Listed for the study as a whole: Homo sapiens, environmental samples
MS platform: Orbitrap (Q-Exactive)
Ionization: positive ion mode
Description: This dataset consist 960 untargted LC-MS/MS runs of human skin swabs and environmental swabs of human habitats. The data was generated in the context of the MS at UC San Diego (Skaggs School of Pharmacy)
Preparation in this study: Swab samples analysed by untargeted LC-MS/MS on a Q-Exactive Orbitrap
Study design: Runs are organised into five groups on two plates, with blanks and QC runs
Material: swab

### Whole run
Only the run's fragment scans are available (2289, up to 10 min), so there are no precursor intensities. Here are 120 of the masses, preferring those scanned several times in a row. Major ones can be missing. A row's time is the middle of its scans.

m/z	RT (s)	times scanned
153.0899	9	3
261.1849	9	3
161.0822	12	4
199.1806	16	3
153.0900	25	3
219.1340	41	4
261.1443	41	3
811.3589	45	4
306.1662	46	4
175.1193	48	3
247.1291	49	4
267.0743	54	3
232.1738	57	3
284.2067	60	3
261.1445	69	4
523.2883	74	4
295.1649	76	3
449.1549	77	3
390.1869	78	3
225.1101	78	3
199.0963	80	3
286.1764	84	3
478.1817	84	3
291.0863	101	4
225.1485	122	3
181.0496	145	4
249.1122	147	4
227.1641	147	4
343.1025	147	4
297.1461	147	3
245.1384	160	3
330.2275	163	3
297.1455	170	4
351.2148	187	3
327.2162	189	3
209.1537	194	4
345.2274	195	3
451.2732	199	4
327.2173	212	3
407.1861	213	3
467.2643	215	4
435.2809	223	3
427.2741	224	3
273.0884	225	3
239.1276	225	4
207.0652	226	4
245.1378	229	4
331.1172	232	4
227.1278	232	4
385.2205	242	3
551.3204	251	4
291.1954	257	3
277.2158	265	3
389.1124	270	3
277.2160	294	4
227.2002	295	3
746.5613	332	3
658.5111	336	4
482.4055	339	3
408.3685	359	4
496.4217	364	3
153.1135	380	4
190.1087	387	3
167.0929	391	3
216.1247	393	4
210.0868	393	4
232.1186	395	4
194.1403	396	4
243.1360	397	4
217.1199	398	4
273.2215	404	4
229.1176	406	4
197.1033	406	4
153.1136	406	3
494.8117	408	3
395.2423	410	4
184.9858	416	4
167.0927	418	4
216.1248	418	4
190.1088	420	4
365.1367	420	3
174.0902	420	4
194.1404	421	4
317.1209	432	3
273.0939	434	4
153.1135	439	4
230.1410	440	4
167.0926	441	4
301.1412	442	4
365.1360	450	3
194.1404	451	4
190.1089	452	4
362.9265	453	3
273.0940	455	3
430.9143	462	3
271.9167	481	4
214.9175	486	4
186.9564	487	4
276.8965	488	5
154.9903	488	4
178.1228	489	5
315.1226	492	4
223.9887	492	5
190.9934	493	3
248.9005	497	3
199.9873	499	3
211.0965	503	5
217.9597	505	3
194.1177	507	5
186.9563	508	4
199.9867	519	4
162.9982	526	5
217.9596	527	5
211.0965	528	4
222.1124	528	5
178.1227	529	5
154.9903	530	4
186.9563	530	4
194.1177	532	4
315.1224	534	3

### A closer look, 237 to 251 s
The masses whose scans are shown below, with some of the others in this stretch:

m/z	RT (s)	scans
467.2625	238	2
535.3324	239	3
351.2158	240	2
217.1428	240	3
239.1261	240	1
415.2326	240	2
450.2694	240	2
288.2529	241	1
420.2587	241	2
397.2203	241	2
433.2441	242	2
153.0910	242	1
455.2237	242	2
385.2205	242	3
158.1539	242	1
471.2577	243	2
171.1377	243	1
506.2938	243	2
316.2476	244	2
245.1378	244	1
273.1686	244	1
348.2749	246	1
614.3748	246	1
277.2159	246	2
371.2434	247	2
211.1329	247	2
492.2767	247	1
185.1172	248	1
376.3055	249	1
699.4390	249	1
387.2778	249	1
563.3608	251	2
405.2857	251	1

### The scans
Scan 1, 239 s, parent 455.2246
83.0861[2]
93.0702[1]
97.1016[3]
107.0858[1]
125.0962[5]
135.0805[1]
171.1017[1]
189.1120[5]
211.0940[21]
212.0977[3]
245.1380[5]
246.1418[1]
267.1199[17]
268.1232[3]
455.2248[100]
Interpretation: Ion formula probably C21H36NaO9+.
Annotated peaks:
  83.0861 C6H11+
  93.0702 C7H9+
  97.1016 C7H13+
  107.0858 C8H11+
  125.0962 C8H13O+
  135.0805 C9H11O+
  171.1017 C9H15O3+
  189.1120 C9H17O4+
  211.0940 C9H16NaO4+
  245.1380 C12H21O5+
  267.1199 C12H20NaO5+ (C9H16O4 lost)
  455.2248 precursor

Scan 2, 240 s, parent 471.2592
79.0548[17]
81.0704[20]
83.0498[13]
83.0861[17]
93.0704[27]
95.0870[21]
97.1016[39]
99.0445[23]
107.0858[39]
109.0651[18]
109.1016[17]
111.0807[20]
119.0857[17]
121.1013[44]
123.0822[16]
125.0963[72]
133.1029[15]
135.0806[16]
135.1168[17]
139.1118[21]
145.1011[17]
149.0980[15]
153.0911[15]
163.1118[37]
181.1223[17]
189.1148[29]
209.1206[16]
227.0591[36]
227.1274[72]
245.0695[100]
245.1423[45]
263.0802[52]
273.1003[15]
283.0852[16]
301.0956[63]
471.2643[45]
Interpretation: Likely formula C24H38O9 ([M+H]+, ion C24H39O9+). (p = 0.74).
Annotated peaks:
  79.0548 C6H7+
  81.0704 C6H9+
  83.0498 C5H7O+
  83.0861 C6H11+
  93.0704 C7H9+
  97.1016 C7H13+
  99.0445 C5H7O2+
  107.0858 C8H11+
  109.0651 C7H9O+
  109.1016 C8H13+
  111.0807 C7H11O+
  119.0857 C9H11+
  121.1013 C9H13+
  125.0963 C8H13O+
  135.0806 C9H11O+
  135.1168 C10H15+
  139.1118 C9H15O+
  145.1011 C11H13+
  153.0911 C9H13O2+
  163.1118 C11H15O+
  181.1223 C11H17O2+
  227.1274 C12H19O4+
  471.2643 precursor

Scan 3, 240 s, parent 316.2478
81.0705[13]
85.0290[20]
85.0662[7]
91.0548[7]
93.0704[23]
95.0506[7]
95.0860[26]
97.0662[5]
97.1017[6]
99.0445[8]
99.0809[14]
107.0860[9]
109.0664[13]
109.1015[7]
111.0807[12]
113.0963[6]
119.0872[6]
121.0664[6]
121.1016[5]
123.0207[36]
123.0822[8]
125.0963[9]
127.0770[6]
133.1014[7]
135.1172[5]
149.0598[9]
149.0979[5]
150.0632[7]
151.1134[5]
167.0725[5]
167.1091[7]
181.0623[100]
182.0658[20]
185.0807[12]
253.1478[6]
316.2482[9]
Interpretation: Ion formula C17H34NO4+; adduct and structure open. A better scan would help confirm this. Much of the strong signal is not assigned to this ion.

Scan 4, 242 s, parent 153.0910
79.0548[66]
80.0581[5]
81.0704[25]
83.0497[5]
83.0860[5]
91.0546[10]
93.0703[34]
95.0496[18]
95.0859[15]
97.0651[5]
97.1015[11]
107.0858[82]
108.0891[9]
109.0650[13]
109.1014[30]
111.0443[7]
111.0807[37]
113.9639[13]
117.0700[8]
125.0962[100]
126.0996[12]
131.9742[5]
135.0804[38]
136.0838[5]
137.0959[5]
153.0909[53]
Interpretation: Ion formula C9H13O2+; adduct and structure open. Possibly formed in the source. (p = 1.00).
Annotated peaks:
  79.0548 C6H7+ (C3H6O2 lost)
  81.0704 C6H9+ (C3H4O2 lost)
  83.0497 C5H7O+ (C4H6O lost)
  83.0860 C6H11+ (C3H2O2 lost)
  91.0546 C7H7+ (C2H6O2 lost)
  93.0703 C7H9+ (C2H4O2 lost)
  95.0496 C6H7O+ (C3H6O lost)
  95.0859 C7H11+ (C2H2O2 lost)
  97.0651 C6H9O+ (C3H4O lost)
  97.1015 C7H13+ (C2O2 lost)
  107.0858 C8H11+ (CH2O2 lost)
  109.0650 C7H9O+ (C2H4O lost)
  109.1014 C8H13+ (CO2 lost)
  111.0443 C6H7O2+ (C3H6 lost)
  111.0807 C7H11O+ (C2H2O lost)
  117.0700 C9H9+ (2 H2O lost)
  125.0962 C8H13O+ (CO lost)
  135.0804 C9H11O+ (H2O lost)
  153.0909 precursor

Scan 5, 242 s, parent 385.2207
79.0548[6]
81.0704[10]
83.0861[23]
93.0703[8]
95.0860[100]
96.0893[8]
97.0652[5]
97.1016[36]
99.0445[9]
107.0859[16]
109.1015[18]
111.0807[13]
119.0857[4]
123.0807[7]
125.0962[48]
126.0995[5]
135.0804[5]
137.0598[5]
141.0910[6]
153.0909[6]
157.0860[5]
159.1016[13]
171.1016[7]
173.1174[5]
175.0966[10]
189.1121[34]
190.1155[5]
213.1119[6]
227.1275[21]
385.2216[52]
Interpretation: Ion formula probably C20H33O7+. This ion alone may not settle the call. (p = 0.76).
Annotated peaks:
  79.0548 C6H7+
  81.0704 C6H9+
  83.0861 C6H11+
  93.0703 C7H9+
  95.0860 C7H11+
  97.0652 C6H9O+
  97.1016 C7H13+
  99.0445 C5H7O2+
  107.0859 C8H11+
  109.1015 C8H13+
  111.0807 C7H11O+
  119.0857 C9H11+
  123.0807 C8H11O+
  125.0962 C8H13O+
  135.0804 C9H11O+
  137.0598 C8H9O2+
  141.0910 C8H13O2+
  153.0909 C9H13O2+
  157.0860 C8H13O3+
  159.1016 C8H15O3+
  171.1016 C9H15O3+
  173.1174 C9H17O3+
  175.0966 C8H15O4+
  189.1121 C9H17O4+ (C11H16O3 lost)
  213.1119 C11H17O4+ (C9H16O3 lost)
  227.1275 C12H19O4+ (C8H14O3 lost)
  385.2216 precursor

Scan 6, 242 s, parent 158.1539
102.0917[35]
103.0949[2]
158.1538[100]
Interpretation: Likely formula C9H19NO ([M+H]+, ion C9H20NO+). (p = 0.99).
Structure candidates for C9H19NO [M+H]+, most likely first:
  N-(2-methylpropyl)pentanamide, CCCCC(=O)NCC(C)C (0.06)
  N,N-dibutylformamide, CCCCN(C=O)CCCC (0.03)
  3-methyl-N-(2-methylpropyl)butanamide, CC(C)CNC(=O)CC(C)C (0.03)
  not listed (0.88)
Annotated peaks:
  102.0917 C5H12NO+ (C4H8 lost)
  158.1538 precursor

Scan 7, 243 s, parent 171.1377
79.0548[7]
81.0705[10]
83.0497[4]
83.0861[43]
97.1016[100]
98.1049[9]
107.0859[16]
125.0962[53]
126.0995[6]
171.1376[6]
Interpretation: Ion formula C10H19O2+; adduct and structure open. Possibly formed in the source. (p = 1.00).
Annotated peaks:
  79.0548 C6H7+
  81.0705 C6H9+ (C4H10O2 lost)
  83.0497 C5H7O+ (C5H12O lost)
  83.0861 C6H11+ (C4H8O2 lost)
  97.1016 C7H13+ (C3H6O2 lost)
  107.0859 C8H11+
  125.0962 C8H13O+ (C2H6O lost)
  171.1376 precursor

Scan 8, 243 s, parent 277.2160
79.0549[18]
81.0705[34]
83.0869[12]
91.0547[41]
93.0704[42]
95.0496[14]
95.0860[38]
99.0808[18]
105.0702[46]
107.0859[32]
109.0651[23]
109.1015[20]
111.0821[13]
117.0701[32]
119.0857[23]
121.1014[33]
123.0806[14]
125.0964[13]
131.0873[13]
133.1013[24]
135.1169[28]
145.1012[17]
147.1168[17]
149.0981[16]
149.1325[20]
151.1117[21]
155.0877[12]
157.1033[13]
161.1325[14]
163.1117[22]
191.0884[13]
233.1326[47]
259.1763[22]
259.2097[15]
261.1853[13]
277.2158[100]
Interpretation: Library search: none. Formula: undetermined. Small ions: 161.1325 C12H17+, 149.1325 C11H17+, 147.1168 C11H15+, 145.1012 C11H13+, 135.1169 C10H15+, 133.1013 C10H13+, 125.0964 C8H13O+, 123.0806 C8H11O+, 121.1014 C9H13+, 119.0857 C9H11+, 117.0701 C9H9+, 109.1015 C8H13+, 109.0651 C7H9O+, 107.0859 C8H11+, 105.0702 C8H9+, 99.0808 C6H11O+, 95.0860 C7H11+, 95.0496 C6H7O+, 93.0704 C7H9+, 91.0547 C7H7+, 81.0705 C6H9+, 79.0549 C6H7+. Possible markers: 91.0547 (benzyl or tropylium).

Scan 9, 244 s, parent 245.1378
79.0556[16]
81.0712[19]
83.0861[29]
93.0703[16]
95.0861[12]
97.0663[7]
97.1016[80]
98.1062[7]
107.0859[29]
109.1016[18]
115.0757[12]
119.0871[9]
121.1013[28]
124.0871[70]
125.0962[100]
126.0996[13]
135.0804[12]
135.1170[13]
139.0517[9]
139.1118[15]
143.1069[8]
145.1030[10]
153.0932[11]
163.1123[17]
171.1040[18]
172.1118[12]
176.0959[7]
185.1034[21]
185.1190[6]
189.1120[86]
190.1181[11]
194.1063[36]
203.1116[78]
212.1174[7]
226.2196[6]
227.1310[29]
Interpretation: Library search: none. Formula candidates: C12H21O5+, score 0.74. If right, neutral C12H20O5, [M+H]+. If C12H21O5+: fragment formulas: 189.1120 C9H17O4+, 163.1123 C11H15O+, 143.1069 C8H15O2+, 139.1118 C9H15O+, 135.1170 C10H15+, 135.0804 C9H11O+, 125.0962 C8H13O+, 121.1013 C9H13+, 115.0757 C6H11O2+, 109.1016 C8H13+, 107.0859 C8H11+, 97.1016 C7H13+, 95.0861 C7H11+, 93.0703 C7H9+, 83.0861 C6H11+. Losses from the precursor: C6H10O5 to 83.0861.

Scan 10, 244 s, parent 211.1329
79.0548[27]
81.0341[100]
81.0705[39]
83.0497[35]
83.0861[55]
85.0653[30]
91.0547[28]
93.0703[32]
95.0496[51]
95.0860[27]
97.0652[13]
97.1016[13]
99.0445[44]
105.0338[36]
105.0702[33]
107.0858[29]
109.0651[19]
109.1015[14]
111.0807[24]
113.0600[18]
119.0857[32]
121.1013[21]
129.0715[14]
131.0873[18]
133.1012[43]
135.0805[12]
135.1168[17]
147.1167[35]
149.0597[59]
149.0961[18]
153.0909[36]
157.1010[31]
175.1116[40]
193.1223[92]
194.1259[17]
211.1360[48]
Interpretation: Likely formula C12H18O3 ([M+H]+, ion C12H19O3+). (p = 0.94).
Annotated peaks:
  79.0548 C6H7+ (C6H12O3 lost)
  81.0341 C5H5O+ (C7H14O2 lost)
  81.0705 C6H9+ (C6H10O3 lost)
  83.0497 C5H7O+ (C7H12O2 lost)
  83.0861 C6H11+ (C6H8O3 lost)
  85.0653 C5H9O+ (C7H10O2 lost)
  91.0547 C7H7+ (C5H12O3 lost)
  93.0703 C7H9+ (C5H10O3 lost)
  95.0496 C6H7O+ (C6H12O2 lost)
  95.0860 C7H11+ (C5H8O3 lost)
  97.0652 C6H9O+ (C6H10O2 lost)
  97.1016 C7H13+ (C5H6O3 lost)
  99.0445 C5H7O2+ (C7H12O lost)
  105.0338 C7H5O+
  105.0702 C8H9+ (C4H10O3 lost)
  107.0858 C8H11+ (C4H8O3 lost)
  109.0651 C7H9O+ (C5H10O2 lost)
  109.1015 C8H13+ (C4H6O3 lost)
  111.0807 C7H11O+ (C5H8O2 lost)
  113.0600 C6H9O2+ (C6H10O lost)
  119.0857 C9H11+ (C3H8O3 lost)
  121.1013 C9H13+ (C3H6O3 lost)
  133.1012 C10H13+ (C2H6O3 lost)
  135.0805 C9H11O+ (C3H8O2 lost)
  135.1168 C10H15+ (C2H4O3 lost)
  147.1167 C11H15+ (CH2O2 + H2O lost)
  149.0597 C9H9O2+
  149.0961 C10H13O+ (C2H6O2 lost)
  153.0909 C9H13O2+ (C3H6O lost)
  157.1010 C12H13+ (3 H2O lost)
  175.1116 C12H15O+ (2 H2O lost)
  193.1223 C12H17O2+ (H2O lost)

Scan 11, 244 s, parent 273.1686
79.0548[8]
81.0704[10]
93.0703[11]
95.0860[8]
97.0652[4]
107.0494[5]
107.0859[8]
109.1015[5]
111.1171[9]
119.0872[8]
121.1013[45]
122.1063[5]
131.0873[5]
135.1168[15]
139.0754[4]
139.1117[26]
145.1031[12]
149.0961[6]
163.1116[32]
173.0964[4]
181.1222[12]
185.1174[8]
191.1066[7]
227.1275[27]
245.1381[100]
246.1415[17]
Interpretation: Likely formula C14H24O5 ([M+H]+, ion C14H25O5+). (p = 0.97).
Annotated peaks:
  79.0548 C6H7+ (C8H18O5 lost)
  81.0704 C6H9+ (C8H16O5 lost)
  93.0703 C7H9+ (C7H16O5 lost)
  95.0860 C7H11+ (C7H14O5 lost)
  97.0652 C6H9O+ (C8H16O4 lost)
  107.0494 C7H7O+
  107.0859 C8H11+ (C6H14O5 lost)
  109.1015 C8H13+ (C6H12O5 lost)
  111.1171 C8H15+ (C6H10O5 lost)
  121.1013 C9H13+ (C5H12O5 lost)
  135.1168 C10H15+ (C4H10O5 lost)
  139.0754 C8H11O2+ (C6H14O3 lost)
  139.1117 C9H15O+ (C5H10O4 lost)
  149.0961 C10H13O+
  163.1116 C11H15O+
  173.0964 C12H13O+
  181.1222 C11H17O2+ (C3H8O3 lost)
  185.1174 C10H17O3+ (C4H8O2 lost)
  191.1066 C12H15O2+
  227.1275 C12H19O4+ (C2H6O lost)
  245.1381 C12H21O5+ (C2H4 lost)

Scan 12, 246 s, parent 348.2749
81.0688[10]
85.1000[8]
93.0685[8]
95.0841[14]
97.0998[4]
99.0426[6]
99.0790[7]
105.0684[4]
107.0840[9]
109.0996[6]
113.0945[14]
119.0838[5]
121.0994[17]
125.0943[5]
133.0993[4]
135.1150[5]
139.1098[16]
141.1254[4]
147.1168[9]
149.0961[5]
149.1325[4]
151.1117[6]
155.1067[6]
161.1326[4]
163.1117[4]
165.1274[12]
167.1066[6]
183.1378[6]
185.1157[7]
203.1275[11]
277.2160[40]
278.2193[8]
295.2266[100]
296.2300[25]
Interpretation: Ion formula probably C18H38NO5+. (p = 0.87).
Annotated peaks:
  147.1168 C11H15+
  149.0961 C10H13O+
  149.1325 C11H17+
  151.1117 C10H15O+
  155.1067 C9H15O2+
  161.1326 C12H17+
  163.1117 C11H15O+
  165.1274 C11H17O+
  167.1066 C10H15O2+
  183.1378 C11H19O2+
  203.1275 C10H19O4+ (C8H19NO lost)
  277.2160 C18H29O2+
  295.2266 C18H31O3+ (2 H2O + NH3 lost)

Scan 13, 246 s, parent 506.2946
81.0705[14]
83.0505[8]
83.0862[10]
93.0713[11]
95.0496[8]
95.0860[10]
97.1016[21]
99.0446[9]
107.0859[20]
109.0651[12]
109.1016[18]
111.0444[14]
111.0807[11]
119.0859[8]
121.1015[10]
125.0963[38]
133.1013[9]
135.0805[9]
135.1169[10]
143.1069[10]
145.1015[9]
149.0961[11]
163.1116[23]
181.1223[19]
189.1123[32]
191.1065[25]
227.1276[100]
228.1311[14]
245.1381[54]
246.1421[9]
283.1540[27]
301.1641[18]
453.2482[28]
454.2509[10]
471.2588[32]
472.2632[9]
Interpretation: Ion formula probably C24H44NO10+. (p = 0.88).
Annotated peaks:
  81.0705 C6H9+
  83.0862 C6H11+
  95.0496 C6H7O+
  95.0860 C7H11+
  97.1016 C7H13+
  99.0446 C5H7O2+
  107.0859 C8H11+
  109.0651 C7H9O+
  109.1016 C8H13+
  111.0444 C6H7O2+
  111.0807 C7H11O+
  119.0859 C9H11+
  121.1015 C9H13+
  125.0963 C8H13O+
  133.1013 C10H13+
  135.0805 C9H11O+
  135.1169 C10H15+
  143.1069 C8H15O2+
  145.1015 C11H13+
  149.0961 C10H13O+
  163.1116 C11H15O+
  181.1223 C11H17O2+
  189.1123 C9H17O4+
  191.1065 C12H15O2+
  227.1276 C12H19O4+
  245.1381 C12H21O5+
  283.1540 C15H23O5+
  301.1641 C15H25O6+
  453.2482 C24H37O8+ (2 H2O + NH3 lost)
  471.2588 C24H39O9+ (H2O + NH3 lost)

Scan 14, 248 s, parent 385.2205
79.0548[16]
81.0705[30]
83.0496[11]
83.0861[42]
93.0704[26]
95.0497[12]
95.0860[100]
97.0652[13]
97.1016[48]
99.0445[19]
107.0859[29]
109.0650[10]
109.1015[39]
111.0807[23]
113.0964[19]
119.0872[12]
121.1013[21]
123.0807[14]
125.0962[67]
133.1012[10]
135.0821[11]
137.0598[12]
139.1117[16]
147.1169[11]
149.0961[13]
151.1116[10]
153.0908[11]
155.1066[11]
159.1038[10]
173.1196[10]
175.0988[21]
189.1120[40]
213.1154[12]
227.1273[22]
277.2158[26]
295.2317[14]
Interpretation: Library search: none. Formula candidates: C20H33O7+, score 0.23. Small ions: 147.1169 C11H15+, 133.1012 C10H13+, 125.0962 C8H13O+, 123.0807 C8H11O+, 121.1013 C9H13+, 113.0964 C7H13O+, 111.0807 C7H11O+, 109.1015 C8H13+, 109.0650 C7H9O+, 107.0859 C8H11+, 99.0445 C5H7O2+, 97.1016 C7H13+, 97.0652 C6H9O+, 95.0860 C7H11+, 95.0497 C6H7O+, 93.0704 C7H9+, 83.0861 C6H11+, 83.0496 C5H7O+, 81.0705 C6H9+, 79.0548 C6H7+.

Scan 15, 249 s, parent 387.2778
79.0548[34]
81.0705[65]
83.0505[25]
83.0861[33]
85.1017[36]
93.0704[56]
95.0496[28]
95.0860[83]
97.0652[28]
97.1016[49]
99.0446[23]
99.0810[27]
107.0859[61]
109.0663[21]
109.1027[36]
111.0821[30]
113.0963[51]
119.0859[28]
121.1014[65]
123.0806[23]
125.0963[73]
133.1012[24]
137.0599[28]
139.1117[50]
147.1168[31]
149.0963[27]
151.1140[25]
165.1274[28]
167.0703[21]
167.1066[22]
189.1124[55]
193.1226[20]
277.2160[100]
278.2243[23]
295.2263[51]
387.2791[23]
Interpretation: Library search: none. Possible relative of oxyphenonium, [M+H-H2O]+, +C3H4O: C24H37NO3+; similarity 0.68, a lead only. Formula: undetermined. Small ions: 149.0963 C10H13O+, 147.1168 C11H15+, 133.1012 C10H13+, 125.0963 C8H13O+, 123.0806 C8H11O+, 121.1014 C9H13+, 119.0859 C9H11+, 113.0963 C7H13O+, 107.0859 C8H11+, 99.0810 C6H11O+, 99.0446 C5H7O2+, 97.1016 C7H13+, 97.0652 C6H9O+, 95.0860 C7H11+, 95.0496 C6H7O+, 93.0704 C7H9+, 85.1017 C6H13+, 83.0861 C6H11+, 81.0705 C6H9+, 79.0548 C6H7+.

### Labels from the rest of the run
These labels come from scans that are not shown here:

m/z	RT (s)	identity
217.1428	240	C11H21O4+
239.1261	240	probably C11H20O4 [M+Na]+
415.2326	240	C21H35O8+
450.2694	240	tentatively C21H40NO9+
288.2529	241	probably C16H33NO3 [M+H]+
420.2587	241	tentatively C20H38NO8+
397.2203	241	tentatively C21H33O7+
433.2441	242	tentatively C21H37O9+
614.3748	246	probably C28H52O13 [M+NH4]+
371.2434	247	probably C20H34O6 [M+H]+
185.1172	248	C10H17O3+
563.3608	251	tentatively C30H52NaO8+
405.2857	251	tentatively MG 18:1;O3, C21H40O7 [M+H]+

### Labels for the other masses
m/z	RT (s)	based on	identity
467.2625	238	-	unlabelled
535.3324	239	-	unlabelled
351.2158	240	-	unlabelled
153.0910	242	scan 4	C9H13O2+
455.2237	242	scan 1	tentatively C21H36NaO9+
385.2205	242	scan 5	tentatively C20H33O7+
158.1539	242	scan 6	probably C9H19NO [M+H]+
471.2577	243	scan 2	probably C24H38O9 [M+H]+
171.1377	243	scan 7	C10H19O2+
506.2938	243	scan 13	tentatively C24H44NO10+
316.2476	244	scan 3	probably C17H34NO4+ (the spectrum may be mixed)
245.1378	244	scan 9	unlabelled
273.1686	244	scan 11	probably C14H24O5 [M+H]+
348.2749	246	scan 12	tentatively C18H38NO5+
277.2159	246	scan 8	unlabelled
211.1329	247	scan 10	probably C12H18O3 [M+H]+
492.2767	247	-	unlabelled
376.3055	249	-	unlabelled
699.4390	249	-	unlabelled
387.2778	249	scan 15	unlabelled